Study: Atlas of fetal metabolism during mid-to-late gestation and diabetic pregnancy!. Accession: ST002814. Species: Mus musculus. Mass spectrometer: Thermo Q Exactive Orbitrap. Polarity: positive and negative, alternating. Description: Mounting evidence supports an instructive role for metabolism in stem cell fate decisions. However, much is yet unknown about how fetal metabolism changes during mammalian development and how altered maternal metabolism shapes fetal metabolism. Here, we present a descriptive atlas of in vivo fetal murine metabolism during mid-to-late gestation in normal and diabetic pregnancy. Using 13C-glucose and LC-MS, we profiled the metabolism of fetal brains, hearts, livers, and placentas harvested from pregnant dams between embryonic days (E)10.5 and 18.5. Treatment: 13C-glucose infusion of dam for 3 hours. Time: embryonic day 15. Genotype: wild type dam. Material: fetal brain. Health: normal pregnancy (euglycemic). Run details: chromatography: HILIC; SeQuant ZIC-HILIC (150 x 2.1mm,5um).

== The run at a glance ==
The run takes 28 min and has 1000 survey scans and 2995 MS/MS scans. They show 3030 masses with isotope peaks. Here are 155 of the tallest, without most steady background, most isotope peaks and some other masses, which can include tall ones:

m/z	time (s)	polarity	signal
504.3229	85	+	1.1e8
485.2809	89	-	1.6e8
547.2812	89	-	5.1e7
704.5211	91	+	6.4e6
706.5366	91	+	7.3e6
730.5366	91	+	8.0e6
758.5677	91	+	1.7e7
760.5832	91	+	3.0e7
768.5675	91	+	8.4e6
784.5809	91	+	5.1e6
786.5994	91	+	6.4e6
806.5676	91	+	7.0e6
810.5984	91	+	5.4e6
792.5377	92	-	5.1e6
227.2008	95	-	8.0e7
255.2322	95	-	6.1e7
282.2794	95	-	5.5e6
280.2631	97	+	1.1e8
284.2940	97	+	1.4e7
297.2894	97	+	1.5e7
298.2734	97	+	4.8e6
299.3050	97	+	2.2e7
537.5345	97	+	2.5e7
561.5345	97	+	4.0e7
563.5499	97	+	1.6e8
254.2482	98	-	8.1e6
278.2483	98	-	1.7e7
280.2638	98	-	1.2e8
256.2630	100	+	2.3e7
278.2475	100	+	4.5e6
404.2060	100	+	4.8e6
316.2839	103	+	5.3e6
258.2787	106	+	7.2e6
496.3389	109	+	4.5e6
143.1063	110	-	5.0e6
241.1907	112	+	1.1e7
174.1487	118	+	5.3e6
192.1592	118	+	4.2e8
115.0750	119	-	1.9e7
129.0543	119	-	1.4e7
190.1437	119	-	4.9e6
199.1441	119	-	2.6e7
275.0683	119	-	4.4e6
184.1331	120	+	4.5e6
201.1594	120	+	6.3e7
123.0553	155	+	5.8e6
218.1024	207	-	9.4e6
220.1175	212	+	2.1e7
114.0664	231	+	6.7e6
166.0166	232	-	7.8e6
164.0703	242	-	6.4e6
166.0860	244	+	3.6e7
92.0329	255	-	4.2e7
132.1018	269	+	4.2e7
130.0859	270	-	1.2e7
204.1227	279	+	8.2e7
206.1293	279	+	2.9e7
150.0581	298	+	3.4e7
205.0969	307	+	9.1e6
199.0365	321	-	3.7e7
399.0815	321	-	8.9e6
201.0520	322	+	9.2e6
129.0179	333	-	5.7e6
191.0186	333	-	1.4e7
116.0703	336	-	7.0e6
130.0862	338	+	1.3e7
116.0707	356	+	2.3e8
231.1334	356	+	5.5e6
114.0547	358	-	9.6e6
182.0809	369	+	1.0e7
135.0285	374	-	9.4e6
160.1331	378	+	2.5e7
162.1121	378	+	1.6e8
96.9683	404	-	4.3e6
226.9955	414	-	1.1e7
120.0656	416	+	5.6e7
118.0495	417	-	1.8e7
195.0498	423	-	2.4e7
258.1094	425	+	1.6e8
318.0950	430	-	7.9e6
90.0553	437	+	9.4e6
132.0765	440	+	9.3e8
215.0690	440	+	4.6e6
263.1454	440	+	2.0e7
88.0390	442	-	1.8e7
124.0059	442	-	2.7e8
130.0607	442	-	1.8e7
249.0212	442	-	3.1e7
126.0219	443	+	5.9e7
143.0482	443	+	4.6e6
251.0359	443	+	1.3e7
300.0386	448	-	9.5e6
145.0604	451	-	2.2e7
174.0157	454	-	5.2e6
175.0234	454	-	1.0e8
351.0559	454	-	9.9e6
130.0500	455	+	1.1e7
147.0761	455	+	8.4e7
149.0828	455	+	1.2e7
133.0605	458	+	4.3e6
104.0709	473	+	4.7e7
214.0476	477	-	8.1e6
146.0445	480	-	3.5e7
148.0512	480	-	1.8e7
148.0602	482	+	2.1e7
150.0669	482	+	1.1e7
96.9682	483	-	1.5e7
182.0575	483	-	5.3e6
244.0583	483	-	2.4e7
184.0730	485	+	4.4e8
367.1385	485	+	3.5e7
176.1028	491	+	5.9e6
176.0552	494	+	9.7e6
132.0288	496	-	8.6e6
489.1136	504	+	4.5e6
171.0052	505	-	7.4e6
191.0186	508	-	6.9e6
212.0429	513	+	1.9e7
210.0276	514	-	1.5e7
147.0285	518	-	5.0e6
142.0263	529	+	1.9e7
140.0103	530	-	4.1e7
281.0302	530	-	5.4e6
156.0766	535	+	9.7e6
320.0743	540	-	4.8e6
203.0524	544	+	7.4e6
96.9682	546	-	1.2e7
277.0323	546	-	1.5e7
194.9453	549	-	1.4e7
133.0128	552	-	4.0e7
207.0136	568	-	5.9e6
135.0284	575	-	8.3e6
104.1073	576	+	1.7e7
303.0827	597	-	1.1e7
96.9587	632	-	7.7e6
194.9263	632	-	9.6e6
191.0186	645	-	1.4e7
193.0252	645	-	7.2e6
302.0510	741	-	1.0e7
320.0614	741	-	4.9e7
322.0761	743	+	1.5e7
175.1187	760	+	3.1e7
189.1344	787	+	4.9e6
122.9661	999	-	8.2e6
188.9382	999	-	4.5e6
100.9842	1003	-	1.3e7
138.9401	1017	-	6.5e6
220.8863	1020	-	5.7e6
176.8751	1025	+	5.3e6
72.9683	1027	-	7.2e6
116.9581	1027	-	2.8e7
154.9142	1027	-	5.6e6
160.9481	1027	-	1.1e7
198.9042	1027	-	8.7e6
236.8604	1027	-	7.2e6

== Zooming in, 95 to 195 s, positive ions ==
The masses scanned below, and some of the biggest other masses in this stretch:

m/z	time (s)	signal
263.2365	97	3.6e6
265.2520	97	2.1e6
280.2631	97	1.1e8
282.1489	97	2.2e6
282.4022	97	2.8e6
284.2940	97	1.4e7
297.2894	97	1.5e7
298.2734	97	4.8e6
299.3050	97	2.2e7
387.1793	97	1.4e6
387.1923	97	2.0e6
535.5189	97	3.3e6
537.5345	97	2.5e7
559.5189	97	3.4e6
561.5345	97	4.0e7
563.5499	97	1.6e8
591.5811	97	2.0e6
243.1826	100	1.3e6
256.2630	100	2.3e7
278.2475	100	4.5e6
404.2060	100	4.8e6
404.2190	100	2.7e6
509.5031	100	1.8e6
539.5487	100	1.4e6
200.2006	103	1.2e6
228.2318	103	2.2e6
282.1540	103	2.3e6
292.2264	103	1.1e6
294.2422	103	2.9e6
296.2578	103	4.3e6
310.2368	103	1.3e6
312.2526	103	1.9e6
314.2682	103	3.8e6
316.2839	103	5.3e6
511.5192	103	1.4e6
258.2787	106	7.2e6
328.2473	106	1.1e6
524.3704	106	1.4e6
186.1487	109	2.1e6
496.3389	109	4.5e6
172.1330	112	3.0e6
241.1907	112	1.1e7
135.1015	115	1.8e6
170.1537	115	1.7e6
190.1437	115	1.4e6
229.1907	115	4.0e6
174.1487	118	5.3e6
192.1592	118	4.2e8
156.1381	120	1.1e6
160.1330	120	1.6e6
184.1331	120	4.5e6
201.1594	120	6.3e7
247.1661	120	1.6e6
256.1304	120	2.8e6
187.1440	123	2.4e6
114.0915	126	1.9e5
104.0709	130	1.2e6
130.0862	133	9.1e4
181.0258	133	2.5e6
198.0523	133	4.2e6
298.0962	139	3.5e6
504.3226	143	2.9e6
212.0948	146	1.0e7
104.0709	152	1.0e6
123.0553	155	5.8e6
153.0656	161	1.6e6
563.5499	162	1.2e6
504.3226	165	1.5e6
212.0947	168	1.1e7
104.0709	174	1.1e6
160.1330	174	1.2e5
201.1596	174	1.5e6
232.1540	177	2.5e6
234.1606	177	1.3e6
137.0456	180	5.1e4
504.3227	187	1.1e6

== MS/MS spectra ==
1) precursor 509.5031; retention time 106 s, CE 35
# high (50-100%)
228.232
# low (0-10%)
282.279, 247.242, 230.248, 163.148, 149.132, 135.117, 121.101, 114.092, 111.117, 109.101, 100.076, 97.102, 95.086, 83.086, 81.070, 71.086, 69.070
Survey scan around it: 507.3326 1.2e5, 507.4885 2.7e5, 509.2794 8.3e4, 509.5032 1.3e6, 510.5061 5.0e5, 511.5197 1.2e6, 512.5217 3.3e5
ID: Best ion formula, uncertain: C32H65N2O2+. Estimated probability 0.69. Class: Fatty Acyls.
Peak assignments: 69.070 = C5H9+; 83.086 = C6H11+; 97.102 = C7H13+; 135.117 = C10H15+; 228.232 = C14H30NO+; 230.248 = C14H32NO+

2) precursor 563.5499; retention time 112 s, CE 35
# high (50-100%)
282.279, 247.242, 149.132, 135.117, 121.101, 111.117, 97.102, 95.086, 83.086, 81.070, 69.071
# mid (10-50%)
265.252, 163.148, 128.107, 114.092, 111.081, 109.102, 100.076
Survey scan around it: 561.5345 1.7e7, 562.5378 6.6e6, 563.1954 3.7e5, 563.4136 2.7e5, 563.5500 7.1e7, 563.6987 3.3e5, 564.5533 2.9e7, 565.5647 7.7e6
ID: The ion is C36H71N2O2+. A better scan would help confirm this. Estimated probability 0.98.
Peak assignments: 69.071 = C5H9+; 81.070 = C6H9+; 83.086 = C6H11+; 95.086 = C7H11+; 97.102 = C7H13+; 100.076 = C5H10NO+; 109.102 = C8H13+; 111.081 = C7H11O+; 111.117 = C8H15+; 114.092 = C6H12NO+; 121.101 = C9H13+; 128.107 = C7H14NO+; 135.117 = C10H15+; 149.132 = C11H17+; 163.148 = C12H19+; 247.242 = C18H31+; 265.252 = C18H33O+; 282.279 = C18H36NO+

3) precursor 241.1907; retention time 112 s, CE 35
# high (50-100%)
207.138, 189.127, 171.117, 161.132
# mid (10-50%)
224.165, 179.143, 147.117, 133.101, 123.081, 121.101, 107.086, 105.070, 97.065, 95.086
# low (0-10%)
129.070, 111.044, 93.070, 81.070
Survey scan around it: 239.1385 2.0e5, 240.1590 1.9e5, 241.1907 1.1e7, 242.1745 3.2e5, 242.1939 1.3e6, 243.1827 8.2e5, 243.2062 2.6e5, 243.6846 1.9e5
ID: Best ion formula, uncertain: C13H25N2O2+. The call may need more than this one scan. Much of the strong signal is not assigned to this ion.

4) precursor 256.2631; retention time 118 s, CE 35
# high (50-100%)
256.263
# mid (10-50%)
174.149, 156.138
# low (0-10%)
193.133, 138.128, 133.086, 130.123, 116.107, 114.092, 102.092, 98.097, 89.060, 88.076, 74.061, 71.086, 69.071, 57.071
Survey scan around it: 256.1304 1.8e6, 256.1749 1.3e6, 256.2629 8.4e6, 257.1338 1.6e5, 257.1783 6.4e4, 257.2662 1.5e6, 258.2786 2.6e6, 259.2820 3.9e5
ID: The ion is C16H34NO+.

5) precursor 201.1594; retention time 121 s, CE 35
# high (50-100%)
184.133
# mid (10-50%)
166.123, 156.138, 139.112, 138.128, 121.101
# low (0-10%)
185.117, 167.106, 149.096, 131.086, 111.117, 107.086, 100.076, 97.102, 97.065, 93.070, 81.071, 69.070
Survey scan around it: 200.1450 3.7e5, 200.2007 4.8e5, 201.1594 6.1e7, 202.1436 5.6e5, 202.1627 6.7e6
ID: Tentatively decanediamide, NC(=O)CCCCCCCCC(N)=O (C10H20N2O2, [M+H]+). Estimated probability 0.63.
Candidates for C10H20N2O2 [M+H]+, with the chance of each: decanediamide, NC(=O)CCCCCCCCC(N)=O, p=63%; 2-methylnonanediamide, CC(CCCCCCC(N)=O)C(N)=O, p=3%; none of these, p=34%
Peak assignments: 81.071 = C6H9+ loss of C4H12N2O2; 93.070 = C7H9+; 97.102 = C7H13+ loss of C3H8N2O2; 107.086 = C8H11+; 121.101 = C9H13+; 138.128 = C9H16N+ loss of CH5NO2; 139.112 = C9H15O+ loss of CH6N2O; 156.138 = C9H18NO+ loss of CH3NO; 166.123 = C10H16NO+ loss of H2O + NH3; 184.133 = C10H18NO2+ loss of NH3

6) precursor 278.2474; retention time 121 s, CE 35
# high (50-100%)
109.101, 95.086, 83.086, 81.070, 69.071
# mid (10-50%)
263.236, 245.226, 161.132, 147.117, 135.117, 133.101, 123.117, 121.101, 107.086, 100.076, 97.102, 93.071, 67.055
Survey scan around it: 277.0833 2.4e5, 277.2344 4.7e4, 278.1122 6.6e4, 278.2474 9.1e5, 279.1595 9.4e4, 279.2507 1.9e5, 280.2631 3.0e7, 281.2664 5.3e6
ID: Best ion formula, uncertain: C18H32NO+. Estimated probability 0.90.
Peak assignments: 67.055 = C5H7+; 69.071 = C5H9+; 81.070 = C6H9+ loss of C12H23NO; 83.086 = C6H11+ loss of C12H21NO; 93.071 = C7H9+ loss of C11H23NO; 95.086 = C7H11+ loss of C11H21NO; 97.102 = C7H13+ loss of C11H19NO; 100.076 = C5H10NO+ loss of C13H22; 107.086 = C8H11+ loss of C10H21NO; 109.101 = C8H13+ loss of C10H19NO; 121.101 = C9H13+ loss of C9H19NO; 123.117 = C9H15+ loss of C9H17NO; 133.101 = C10H13+ loss of C8H19NO; 135.117 = C10H15+ loss of C8H17NO; 147.117 = C11H15+ loss of C7H17NO; 161.132 = C12H17+ loss of C6H15NO

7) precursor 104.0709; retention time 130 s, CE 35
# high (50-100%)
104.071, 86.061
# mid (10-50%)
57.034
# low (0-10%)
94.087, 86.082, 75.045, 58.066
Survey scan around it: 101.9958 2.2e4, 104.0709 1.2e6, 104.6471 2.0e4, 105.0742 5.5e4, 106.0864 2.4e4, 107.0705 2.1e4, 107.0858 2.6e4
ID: [M+H]+ of C4H9NO2; a weak lead is 3-aminoisobutanoic acid, CC(CN)C(=O)O or something close to it. Estimated probability 0.70.
Candidates for C4H9NO2 [M+H]+, with the chance of each: 3-aminoisobutanoic acid, CC(CN)C(=O)O, p=40%; none of these, p=60%
Peak assignments: 57.034 = C3H5O+ loss of CH5NO; 75.045 = C3H7O2+ loss of CH3N; 86.061 = C4H8NO+ loss of H2O; 104.071 = C4H10NO2+ precursor

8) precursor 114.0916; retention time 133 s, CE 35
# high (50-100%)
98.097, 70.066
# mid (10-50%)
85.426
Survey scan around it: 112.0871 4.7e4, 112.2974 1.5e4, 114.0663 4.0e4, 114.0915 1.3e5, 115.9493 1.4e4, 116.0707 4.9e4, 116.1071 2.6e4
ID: The ion is C6H12NO+. A better scan would help confirm this. Estimated probability 0.91.
Candidates for C6H11NO [M+H]+, with the chance of each: 2,4,5-trimethyl-2,5-dihydro-1,3-oxazole, CC1=NC(C)OC1C, p=25%; none of these, p=75%
Peak assignments: 70.066 = C4H8N+ loss of C2H4O

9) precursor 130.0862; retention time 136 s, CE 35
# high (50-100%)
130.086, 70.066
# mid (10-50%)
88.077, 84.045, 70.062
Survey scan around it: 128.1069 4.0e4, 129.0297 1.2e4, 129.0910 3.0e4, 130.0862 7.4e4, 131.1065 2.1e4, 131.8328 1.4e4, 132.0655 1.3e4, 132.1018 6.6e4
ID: C6H12NO2+; most likely C6H11NO2 as [M+H]+. No structure assigned. Estimated probability 0.71.
Peak assignments: 70.066 = C4H8N+ loss of C2H4O2; 84.045 = C4H6NO+ loss of C2H6O; 88.077 = C4H10NO+ loss of C2H2O; 130.086 = C6H12NO2+ precursor

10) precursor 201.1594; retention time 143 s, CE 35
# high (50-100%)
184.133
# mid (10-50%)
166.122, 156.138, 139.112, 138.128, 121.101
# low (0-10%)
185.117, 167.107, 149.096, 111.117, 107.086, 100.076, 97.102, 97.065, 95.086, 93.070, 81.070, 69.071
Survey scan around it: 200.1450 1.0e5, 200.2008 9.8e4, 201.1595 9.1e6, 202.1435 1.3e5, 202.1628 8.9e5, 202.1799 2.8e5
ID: Tentatively decanediamide, NC(=O)CCCCCCCCC(N)=O (C10H20N2O2, [M+H]+). Estimated probability 0.63.
Candidates for C10H20N2O2 [M+H]+, with the chance of each: decanediamide, NC(=O)CCCCCCCCC(N)=O, p=63%; 2-methylnonanediamide, CC(CCCCCCC(N)=O)C(N)=O, p=3%; none of these, p=34%
Peak assignments: 97.102 = C7H13+ loss of C3H8N2O2; 121.101 = C9H13+; 138.128 = C9H16N+ loss of CH5NO2; 139.112 = C9H15O+ loss of CH6N2O; 156.138 = C9H18NO+ loss of CH3NO; 166.122 = C10H16NO+ loss of H2O + NH3; 184.133 = C10H18NO2+ loss of NH3

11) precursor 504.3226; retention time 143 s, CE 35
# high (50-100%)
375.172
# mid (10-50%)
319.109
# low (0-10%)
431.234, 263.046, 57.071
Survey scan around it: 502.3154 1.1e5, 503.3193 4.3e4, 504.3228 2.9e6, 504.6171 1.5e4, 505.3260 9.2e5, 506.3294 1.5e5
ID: Tentatively CC(C)(C)c1cc2c(c(C(C)(C)C)c1)OP(=O)(O)Oc1c(cc(C(C)(C)C)cc1C(C)(C)C)C2 (C29H43O4P, [M+NH4]+). Estimated probability 0.62.
Candidates for C29H43O4P [M+NH4]+, with the chance of each: CC(C)(C)c1cc2c(c(C(C)(C)C)c1)OP(=O)(O)Oc1c(cc(C(C)(C)C)cc1C(C)(C)C)C2, p=62%; none of these, p=38%
Peak assignments: 57.071 = C4H9+; 263.046 = C13H12O4P+; 319.109 = C17H20O4P+ loss of C12H27N; 375.172 = C21H28O4P+ loss of C8H19N; 431.234 = C25H36O4P+ loss of C4H11N

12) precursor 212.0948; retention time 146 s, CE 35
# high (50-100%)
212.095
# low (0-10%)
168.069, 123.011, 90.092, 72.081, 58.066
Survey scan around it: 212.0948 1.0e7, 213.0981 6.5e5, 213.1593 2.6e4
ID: The ion is C7H18NO4S+. Estimated probability 1.00.
Peak assignments: 58.066 = C3H8N+ loss of C4H10O4S; 72.081 = C4H10N+ loss of C3H8O4S; 90.092 = C4H12NO+ loss of C3H6O3S; 123.011 = C3H7O3S+ loss of C4H11NO; 168.069 = C5H14NO3S+ loss of C2H4O; 212.095 = C7H18NO4S+ precursor

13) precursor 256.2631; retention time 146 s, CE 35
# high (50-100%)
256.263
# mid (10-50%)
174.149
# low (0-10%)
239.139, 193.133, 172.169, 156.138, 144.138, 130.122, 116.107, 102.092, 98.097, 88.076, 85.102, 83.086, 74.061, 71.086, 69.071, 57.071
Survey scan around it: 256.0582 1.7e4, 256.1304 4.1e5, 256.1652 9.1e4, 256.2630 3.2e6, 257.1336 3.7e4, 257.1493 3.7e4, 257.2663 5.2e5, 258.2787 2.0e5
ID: The ion is C16H34NO+. Estimated probability 1.00.
Peak assignments: 57.071 = C4H9+ loss of C12H25NO; 69.071 = C5H9+ loss of C11H25NO; 71.086 = C5H11+ loss of C11H23NO; 74.061 = C3H8NO+ loss of C13H26; 83.086 = C6H11+ loss of C10H23NO; 85.102 = C6H13+ loss of C10H21NO; 88.076 = C4H10NO+ loss of C12H24; 98.097 = C6H12N+ loss of C10H22O; 102.092 = C5H12NO+ loss of C11H22; 116.107 = C6H14NO+ loss of C10H20; 130.122 = C7H16NO+ loss of C9H18; 144.138 = C8H18NO+ loss of C8H16; 156.138 = C9H18NO+ loss of C7H16; 172.169 = C10H22NO+ loss of C6H12; 256.263 = C16H34NO+ precursor

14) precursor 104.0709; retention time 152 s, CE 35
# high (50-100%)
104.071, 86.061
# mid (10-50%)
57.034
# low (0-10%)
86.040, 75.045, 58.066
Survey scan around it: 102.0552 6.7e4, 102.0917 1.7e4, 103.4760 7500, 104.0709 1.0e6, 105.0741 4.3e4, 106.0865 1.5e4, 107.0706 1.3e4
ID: [M+H]+ of C4H9NO2; a weak lead is 3-aminoisobutanoic acid, CC(CN)C(=O)O or something close to it. Estimated probability 0.70.
Candidates for C4H9NO2 [M+H]+, with the chance of each: 3-aminoisobutanoic acid, CC(CN)C(=O)O, p=40%; none of these, p=60%
Peak assignments: 57.034 = C3H5O+ loss of CH5NO; 58.066 = C3H8N+ loss of CH2O2; 75.045 = C3H7O2+ loss of CH3N; 86.061 = C4H8NO+ loss of H2O; 104.071 = C4H10NO2+ precursor

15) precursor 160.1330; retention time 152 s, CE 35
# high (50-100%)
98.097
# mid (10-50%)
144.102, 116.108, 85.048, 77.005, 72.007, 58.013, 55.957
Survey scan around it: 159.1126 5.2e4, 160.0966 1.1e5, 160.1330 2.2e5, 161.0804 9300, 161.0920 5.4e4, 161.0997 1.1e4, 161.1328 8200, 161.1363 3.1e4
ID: The ion is C8H18NO2+. A better scan would help confirm this. Estimated probability 0.98.
Peak assignments: 98.097 = C6H12N+ loss of C2H6O2; 116.108 = C6H14NO+ loss of C2H4O; 144.102 = C7H14NO2+ loss of CH4

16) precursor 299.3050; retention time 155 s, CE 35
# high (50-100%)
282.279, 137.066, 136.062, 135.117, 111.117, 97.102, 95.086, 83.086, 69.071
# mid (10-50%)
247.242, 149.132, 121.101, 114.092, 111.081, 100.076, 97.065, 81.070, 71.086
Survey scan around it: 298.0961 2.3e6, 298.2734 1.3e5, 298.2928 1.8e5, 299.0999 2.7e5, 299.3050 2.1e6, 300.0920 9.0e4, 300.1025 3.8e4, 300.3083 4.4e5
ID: Best ion formula, uncertain: C18H39N2O+. Estimated probability 0.63.
Candidates for C18H38N2O [M+H]+, with the chance of each: 12-aminooctadecanamide, CCCCCCC(N)CCCCCCCCCCC(N)=O, p=15%; none of these, p=85%
Peak assignments: 69.071 = C5H9+; 71.086 = C5H11+; 81.070 = C6H9+; 83.086 = C6H11+; 95.086 = C7H11+; 97.065 = C6H9O+; 97.102 = C7H13+; 100.076 = C5H10NO+ loss of C13H29N; 111.081 = C7H11O+; 111.117 = C8H15+ loss of C10H24N2O; 114.092 = C6H12NO+ loss of C12H27N; 121.101 = C9H13+; 135.117 = C10H15+; 149.132 = C11H17+; 282.279 = C18H36NO+ loss of NH3

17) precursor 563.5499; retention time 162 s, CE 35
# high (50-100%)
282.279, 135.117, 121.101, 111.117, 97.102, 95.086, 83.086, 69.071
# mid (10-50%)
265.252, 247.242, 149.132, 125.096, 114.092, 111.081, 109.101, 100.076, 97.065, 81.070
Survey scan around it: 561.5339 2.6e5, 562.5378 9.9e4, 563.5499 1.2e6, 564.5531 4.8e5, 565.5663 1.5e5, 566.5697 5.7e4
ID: The ion is C36H71N2O2+. A better scan would help confirm this. Estimated probability 0.98.
Peak assignments: 69.071 = C5H9+; 81.070 = C6H9+; 83.086 = C6H11+; 95.086 = C7H11+; 97.065 = C6H9O+; 97.102 = C7H13+; 100.076 = C5H10NO+; 109.101 = C8H13+; 111.081 = C7H11O+; 111.117 = C8H15+; 114.092 = C6H12NO+; 121.101 = C9H13+; 125.096 = C8H13O+; 135.117 = C10H15+; 149.132 = C11H17+; 247.242 = C18H31+; 265.252 = C18H33O+; 282.279 = C18H36NO+

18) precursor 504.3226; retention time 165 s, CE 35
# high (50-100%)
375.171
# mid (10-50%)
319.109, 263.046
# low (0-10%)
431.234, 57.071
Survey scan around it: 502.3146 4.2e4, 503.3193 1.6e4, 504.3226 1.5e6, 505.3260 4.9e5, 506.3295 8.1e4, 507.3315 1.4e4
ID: Tentatively CC(C)(C)c1cc2c(c(C(C)(C)C)c1)OP(=O)(O)Oc1c(cc(C(C)(C)C)cc1C(C)(C)C)C2 (C29H43O4P, [M+NH4]+). Estimated probability 0.62.
Candidates for C29H43O4P [M+NH4]+, with the chance of each: CC(C)(C)c1cc2c(c(C(C)(C)C)c1)OP(=O)(O)Oc1c(cc(C(C)(C)C)cc1C(C)(C)C)C2, p=62%; none of these, p=38%
Peak assignments: 263.046 = C13H12O4P+; 319.109 = C17H20O4P+ loss of C12H27N; 375.171 = C21H28O4P+ loss of C8H19N; 431.234 = C25H36O4P+ loss of C4H11N

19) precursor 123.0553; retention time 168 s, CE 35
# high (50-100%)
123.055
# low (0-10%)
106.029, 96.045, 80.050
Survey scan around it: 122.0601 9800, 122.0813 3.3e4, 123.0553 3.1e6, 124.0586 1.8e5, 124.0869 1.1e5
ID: Likely Nicotinamide, NC(=O)c1cccnc1 (C6H6N2O, [M+H]+). Estimated probability 0.88.
Candidates for C6H6N2O [M+H]+, with the chance of each: Nicotinamide, NC(=O)c1cccnc1, p=88%; none of these, p=12%
Peak assignments: 80.050 = C5H6N+ loss of HNCO; 96.045 = C5H6NO+ loss of HCN; 106.029 = C6H4NO+ loss of NH3; 123.055 = C6H7N2O+ precursor

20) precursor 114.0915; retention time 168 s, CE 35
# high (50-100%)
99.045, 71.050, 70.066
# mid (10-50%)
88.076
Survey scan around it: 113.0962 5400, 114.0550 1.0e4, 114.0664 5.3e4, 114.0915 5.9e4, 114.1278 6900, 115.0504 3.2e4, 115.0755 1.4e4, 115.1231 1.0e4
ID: C6H12NO+; most likely C6H11NO as [M+H]+. No structure assigned. Estimated probability 0.77. The spectrum may be mixed.
Candidates for C6H11NO [M+H]+, with the chance of each: 2,4,5-trimethyl-2,5-dihydro-1,3-oxazole, CC1=NC(C)OC1C, p=26%; N-(2-ethenoxyethyl)ethanimine, C=COCCN=CC, p=4%; 2-methylpiperidin-4-one, CC1CC(=O)CCN1, p=3%; none of these, p=67%
Peak assignments: 70.066 = C4H8N+ loss of C2H4O; 71.050 = C4H7O+ loss of C2H5N; 88.076 = C4H10NO+ loss of C2H2

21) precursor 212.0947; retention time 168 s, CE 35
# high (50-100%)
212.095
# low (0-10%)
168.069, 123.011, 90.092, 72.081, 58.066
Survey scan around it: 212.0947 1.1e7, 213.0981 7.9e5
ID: The ion is C7H18NO4S+. Estimated probability 1.00.
Peak assignments: 58.066 = C3H8N+ loss of C4H10O4S; 72.081 = C4H10N+ loss of C3H8O4S; 90.092 = C4H12NO+ loss of C3H6O3S; 123.011 = C3H7O3S+ loss of C4H11NO; 168.069 = C5H14NO3S+ loss of C2H4O; 212.095 = C7H18NO4S+ precursor

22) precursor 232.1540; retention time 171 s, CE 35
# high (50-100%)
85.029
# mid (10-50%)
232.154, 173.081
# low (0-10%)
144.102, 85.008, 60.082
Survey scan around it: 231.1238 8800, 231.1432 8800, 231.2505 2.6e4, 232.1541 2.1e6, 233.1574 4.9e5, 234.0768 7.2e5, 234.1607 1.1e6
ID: C11H22NO4, seen as [M]+: CAR 4:0. Branching and the place of the chain on the backbone are not determined.
Peak assignments: 60.082 = C3H10N+ loss of C8H12O4; 85.029 = C4H5O2+ loss of C7H17NO2; 144.102 = C7H14NO2+ loss of C4H8O2; 173.081 = C8H13O4+ loss of C3H9N; 232.154 = C11H22NO4+ precursor

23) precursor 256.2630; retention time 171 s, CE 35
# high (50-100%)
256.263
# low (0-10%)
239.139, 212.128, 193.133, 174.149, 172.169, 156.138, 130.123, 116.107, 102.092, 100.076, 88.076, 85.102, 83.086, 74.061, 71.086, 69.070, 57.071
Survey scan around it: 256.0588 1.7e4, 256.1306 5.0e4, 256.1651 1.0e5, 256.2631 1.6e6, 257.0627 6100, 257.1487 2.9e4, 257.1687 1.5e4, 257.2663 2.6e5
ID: Likely Palmitamide, CCCCCCCCCCCCCCCC(N)=O or a close isomer (C16H33NO, [M+H]+). Estimated probability 0.88.
Peak assignments: 57.071 = C4H9+ loss of C12H25NO; 69.070 = C5H9+ loss of C11H25NO; 71.086 = C5H11+ loss of C11H23NO; 74.061 = C3H8NO+ loss of C13H26; 83.086 = C6H11+ loss of C10H23NO; 85.102 = C6H13+ loss of C10H21NO; 88.076 = C4H10NO+ loss of C12H24; 100.076 = C5H10NO+ loss of C11H24; 102.092 = C5H12NO+ loss of C11H22; 116.107 = C6H14NO+ loss of C10H20; 130.123 = C7H16NO+ loss of C9H18; 156.138 = C9H18NO+ loss of C7H16; 172.169 = C10H22NO+ loss of C6H12; 256.263 = C16H34NO+ precursor

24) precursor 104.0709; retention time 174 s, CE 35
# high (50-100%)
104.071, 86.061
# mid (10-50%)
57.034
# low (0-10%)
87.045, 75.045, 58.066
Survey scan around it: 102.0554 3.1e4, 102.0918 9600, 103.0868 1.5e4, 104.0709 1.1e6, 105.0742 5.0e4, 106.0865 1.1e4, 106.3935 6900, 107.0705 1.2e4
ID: [M+H]+ of C4H9NO2; a weak lead is 3-aminoisobutanoic acid, CC(CN)C(=O)O or something close to it. Estimated probability 0.70.
Candidates for C4H9NO2 [M+H]+, with the chance of each: 3-aminoisobutanoic acid, CC(CN)C(=O)O, p=40%; none of these, p=60%
Peak assignments: 57.034 = C3H5O+ loss of CH5NO; 58.066 = C3H8N+ loss of CH2O2; 86.061 = C4H8NO+ loss of H2O; 104.071 = C4H10NO2+ precursor

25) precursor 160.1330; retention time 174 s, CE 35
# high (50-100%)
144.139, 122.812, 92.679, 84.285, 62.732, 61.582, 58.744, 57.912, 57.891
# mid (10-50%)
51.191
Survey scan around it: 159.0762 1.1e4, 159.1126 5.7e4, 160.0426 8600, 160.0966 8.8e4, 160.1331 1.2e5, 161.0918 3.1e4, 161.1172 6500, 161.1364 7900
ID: The ion is C8H18NO2+. Much of the strong signal is not assigned to this ion.

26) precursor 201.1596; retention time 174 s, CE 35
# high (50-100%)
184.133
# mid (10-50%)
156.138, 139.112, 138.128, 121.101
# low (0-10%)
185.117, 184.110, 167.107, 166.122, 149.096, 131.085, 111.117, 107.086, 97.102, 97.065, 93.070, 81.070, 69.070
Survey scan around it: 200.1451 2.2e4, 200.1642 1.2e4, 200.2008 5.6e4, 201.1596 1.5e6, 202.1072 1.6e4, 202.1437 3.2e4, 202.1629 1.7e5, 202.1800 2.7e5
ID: Tentatively decanediamide, NC(=O)CCCCCCCCC(N)=O (C10H20N2O2, [M+H]+). Estimated probability 0.63.
Candidates for C10H20N2O2 [M+H]+, with the chance of each: decanediamide, NC(=O)CCCCCCCCC(N)=O, p=63%; 2-methylnonanediamide, CC(CCCCCCC(N)=O)C(N)=O, p=3%; none of these, p=34%
Peak assignments: 81.070 = C6H9+ loss of C4H12N2O2; 97.102 = C7H13+ loss of C3H8N2O2; 121.101 = C9H13+; 138.128 = C9H16N+ loss of CH5NO2; 139.112 = C9H15O+ loss of CH6N2O; 156.138 = C9H18NO+ loss of CH3NO; 184.133 = C10H18NO2+ loss of NH3

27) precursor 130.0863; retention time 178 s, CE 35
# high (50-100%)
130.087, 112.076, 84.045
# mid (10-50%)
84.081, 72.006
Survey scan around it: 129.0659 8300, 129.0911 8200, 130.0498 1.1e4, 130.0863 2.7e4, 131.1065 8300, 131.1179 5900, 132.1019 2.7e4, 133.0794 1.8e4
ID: The ion is C6H12NO2+. Estimated probability 1.00.
Candidates for C6H11NO2 [M+H]+, with the chance of each: Nipecotic acid, O=C(O)C1CCCNC1, p=11%; Isonipecotic acid, O=C(O)C1CCNCC1, p=4%; none of these, p=85%
Peak assignments: 84.045 = C4H6NO+ loss of C2H6O; 84.081 = C5H10N+ loss of CH2O2; 112.076 = C6H10NO+ loss of H2O; 130.087 = C6H12NO2+ precursor

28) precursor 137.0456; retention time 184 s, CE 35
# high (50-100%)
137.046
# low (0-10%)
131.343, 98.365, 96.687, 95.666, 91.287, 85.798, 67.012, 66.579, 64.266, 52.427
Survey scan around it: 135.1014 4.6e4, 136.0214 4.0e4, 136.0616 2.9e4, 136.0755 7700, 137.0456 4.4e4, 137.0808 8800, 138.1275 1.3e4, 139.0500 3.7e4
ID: The ion is C5H5N4O+. A better scan would help confirm this.

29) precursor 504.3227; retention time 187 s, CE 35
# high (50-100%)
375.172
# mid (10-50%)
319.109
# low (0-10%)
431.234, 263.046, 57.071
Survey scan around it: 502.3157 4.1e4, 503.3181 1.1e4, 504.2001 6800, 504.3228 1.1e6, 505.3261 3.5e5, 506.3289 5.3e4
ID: Tentatively CC(C)(C)c1cc2c(c(C(C)(C)C)c1)OP(=O)(O)Oc1c(cc(C(C)(C)C)cc1C(C)(C)C)C2 (C29H43O4P, [M+NH4]+). Estimated probability 0.62.
Candidates for C29H43O4P [M+NH4]+, with the chance of each: CC(C)(C)c1cc2c(c(C(C)(C)C)c1)OP(=O)(O)Oc1c(cc(C(C)(C)C)cc1C(C)(C)C)C2, p=62%; none of these, p=38%
Peak assignments: 263.046 = C13H12O4P+; 319.109 = C17H20O4P+ loss of C12H27N; 375.172 = C21H28O4P+ loss of C8H19N; 431.234 = C25H36O4P+ loss of C4H11N

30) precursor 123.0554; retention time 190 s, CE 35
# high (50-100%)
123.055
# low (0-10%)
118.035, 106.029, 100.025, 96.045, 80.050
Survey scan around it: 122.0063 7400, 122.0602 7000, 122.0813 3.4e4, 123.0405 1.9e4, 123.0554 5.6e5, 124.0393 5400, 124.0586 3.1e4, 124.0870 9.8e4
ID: [M+H]+ of C6H6N2O: Nicotinamide, NC(=O)c1cccnc1. Estimated probability 0.90. Class: Pyridines and derivatives.
Candidates for C6H6N2O [M+H]+, with the chance of each: Nicotinamide, NC(=O)c1cccnc1, p=90%; Isonicotinamide, NC(=O)c1ccncc1, p=4%; none of these, p=6%
Peak assignments: 80.050 = C5H6N+ loss of HNCO; 96.045 = C5H6NO+ loss of HCN; 106.029 = C6H4NO+ loss of NH3; 123.055 = C6H7N2O+ precursor

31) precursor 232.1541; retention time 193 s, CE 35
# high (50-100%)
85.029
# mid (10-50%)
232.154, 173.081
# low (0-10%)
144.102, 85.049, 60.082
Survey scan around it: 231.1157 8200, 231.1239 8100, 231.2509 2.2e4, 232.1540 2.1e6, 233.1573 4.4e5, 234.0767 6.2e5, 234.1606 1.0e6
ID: CAR 4:0, C11H22NO4, [M]+ (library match).
Peak assignments: 60.082 = C3H10N+ loss of C8H12O4; 85.029 = C4H5O2+ loss of C7H17NO2; 144.102 = C7H14NO2+ loss of C4H8O2; 173.081 = C8H13O4+ loss of C3H9N; 232.154 = C11H22NO4+ precursor

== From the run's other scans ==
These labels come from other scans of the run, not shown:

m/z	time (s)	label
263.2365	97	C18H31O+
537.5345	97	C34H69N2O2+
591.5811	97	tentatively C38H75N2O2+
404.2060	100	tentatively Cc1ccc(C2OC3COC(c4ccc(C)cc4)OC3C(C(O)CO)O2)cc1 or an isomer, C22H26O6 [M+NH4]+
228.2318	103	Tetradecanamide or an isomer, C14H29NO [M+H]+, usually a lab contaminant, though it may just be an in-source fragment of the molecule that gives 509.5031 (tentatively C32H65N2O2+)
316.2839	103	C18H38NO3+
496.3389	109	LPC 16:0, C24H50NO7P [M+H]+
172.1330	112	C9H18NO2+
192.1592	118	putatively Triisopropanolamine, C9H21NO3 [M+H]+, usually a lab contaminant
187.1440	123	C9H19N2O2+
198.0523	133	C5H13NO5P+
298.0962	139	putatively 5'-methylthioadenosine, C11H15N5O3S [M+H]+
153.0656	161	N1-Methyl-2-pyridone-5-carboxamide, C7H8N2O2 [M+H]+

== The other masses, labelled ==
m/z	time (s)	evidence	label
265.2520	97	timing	probably an in-source fragment of the molecule that gives 563.5499 (C36H71N2O2+)
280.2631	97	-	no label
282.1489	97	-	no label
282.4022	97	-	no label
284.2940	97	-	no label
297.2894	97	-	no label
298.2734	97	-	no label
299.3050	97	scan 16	tentatively C18H39N2O+, which with 563.5499 fits [M+NH4]+ of C18H35NO
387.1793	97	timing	probably [M+H]+ of the molecule that gives 404.2060 (C22H26O6)
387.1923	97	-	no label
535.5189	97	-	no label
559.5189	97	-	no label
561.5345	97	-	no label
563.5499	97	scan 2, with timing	probably [2M+H]+ of the molecule that gives 299.3050 (tentatively C18H35NO)
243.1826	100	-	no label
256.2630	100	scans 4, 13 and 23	likely Palmitamide or an isomer, C16H33NO [M+H]+, usually a lab contaminant
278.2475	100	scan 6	tentatively C18H32NO+
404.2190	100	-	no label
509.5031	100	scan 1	tentatively C32H65N2O2+
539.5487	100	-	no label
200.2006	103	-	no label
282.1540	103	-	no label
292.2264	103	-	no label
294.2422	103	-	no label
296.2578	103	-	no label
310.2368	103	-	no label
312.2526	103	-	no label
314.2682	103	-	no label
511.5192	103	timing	probably [2M+H]+ of the molecule that gives 256.2630 (likely Palmitamide or an isomer), usually a lab contaminant
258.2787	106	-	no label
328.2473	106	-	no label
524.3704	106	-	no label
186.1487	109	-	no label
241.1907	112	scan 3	tentatively C13H25N2O2+ (the spectrum may be mixed)
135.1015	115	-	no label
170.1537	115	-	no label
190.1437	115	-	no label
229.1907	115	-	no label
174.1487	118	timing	probably [M+H-H2O]+ of the molecule that gives 192.1592 (putatively Triisopropanolamine), usually a lab contaminant
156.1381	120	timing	probably [M+H-2H2O]+ of the molecule that gives 192.1592 (putatively Triisopropanolamine), usually a lab contaminant
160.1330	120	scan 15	probably C8H18NO2+
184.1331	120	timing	probably [M+H-NH3]+ of the molecule that gives 201.1594 (tentatively decanediamide)
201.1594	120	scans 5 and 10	tentatively decanediamide, C10H20N2O2 [M+H]+
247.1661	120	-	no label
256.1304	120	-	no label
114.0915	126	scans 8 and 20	probably C6H11NO [M+H]+ (the spectrum may be mixed)
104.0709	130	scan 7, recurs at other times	tentatively 3-aminoisobutanoic acid or an isomer, C4H9NO2 [M+H]+ (perhaps background, or a peak's tail)
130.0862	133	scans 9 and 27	probably C6H11NO2 [M+H]+
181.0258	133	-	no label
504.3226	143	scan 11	tentatively CC(C)(C)c1cc2c(c(C(C)(C)C)c1)OP(=O)(O)Oc1c(cc(C(C)(C)C)cc1C(C)(C)C)C2, C29H43O4P [M+NH4]+, usually a lab contaminant
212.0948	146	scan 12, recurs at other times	C7H18NO4S+ (perhaps background, or a peak's tail)
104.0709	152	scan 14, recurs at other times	tentatively 3-aminoisobutanoic acid or an isomer, C4H9NO2 [M+H]+ (perhaps background, or a peak's tail)
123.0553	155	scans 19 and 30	likely Nicotinamide, C6H6N2O [M+H]+
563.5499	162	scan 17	probably C36H71N2O2+
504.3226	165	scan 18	tentatively CC(C)(C)c1cc2c(c(C(C)(C)C)c1)OP(=O)(O)Oc1c(cc(C(C)(C)C)cc1C(C)(C)C)C2, C29H43O4P [M+NH4]+, usually a lab contaminant
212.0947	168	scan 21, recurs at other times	C7H18NO4S+ (perhaps background, or a peak's tail)
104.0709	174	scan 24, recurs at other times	tentatively 3-aminoisobutanoic acid or an isomer, C4H9NO2 [M+H]+ (perhaps background, or a peak's tail)
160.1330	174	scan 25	probably C8H18NO2+ (the spectrum may be mixed)
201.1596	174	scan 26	tentatively decanediamide, C10H20N2O2 [M+H]+
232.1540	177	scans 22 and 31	putatively CAR 4:0, C11H22NO4 [M]+
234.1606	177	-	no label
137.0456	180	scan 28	probably C5H5N4O+
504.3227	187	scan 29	tentatively CC(C)(C)c1cc2c(c(C(C)(C)C)c1)OP(=O)(O)Oc1c(cc(C(C)(C)C)cc1C(C)(C)C)C2, C29H43O4P [M+NH4]+, usually a lab contaminant

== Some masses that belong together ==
- At 97 s, 2 masses probably come from one molecule, C18H35NO: 299.3050 [M+NH4]+ and 563.5499 [2M+H]+.
- At 100 s, 2 masses probably come from one molecule, likely Palmitamide or an isomer (C16H33NO), usually a lab contaminant: 256.2630 [M+H]+ and 511.5192 [2M+H]+.
- At 100 s, 2 masses probably come from one molecule, tentatively Cc1ccc(C2OC3COC(c4ccc(C)cc4)OC3C(C(O)CO)O2)cc1 or an isomer (C22H26O6): 404.2060 [M+NH4]+ and 387.1793 [M+H]+.
- At 118 s, 3 masses probably come from one molecule, putatively Triisopropanolamine (C9H21NO3), usually a lab contaminant: 192.1592 [M+H]+, 174.1487 [M+H-H2O]+ and 156.1381 [M+H-2H2O]+.
- At 120 s, 2 masses probably come from one molecule, tentatively decanediamide (C10H20N2O2): 201.1594 [M+H]+ and 184.1331 [M+H-NH3]+.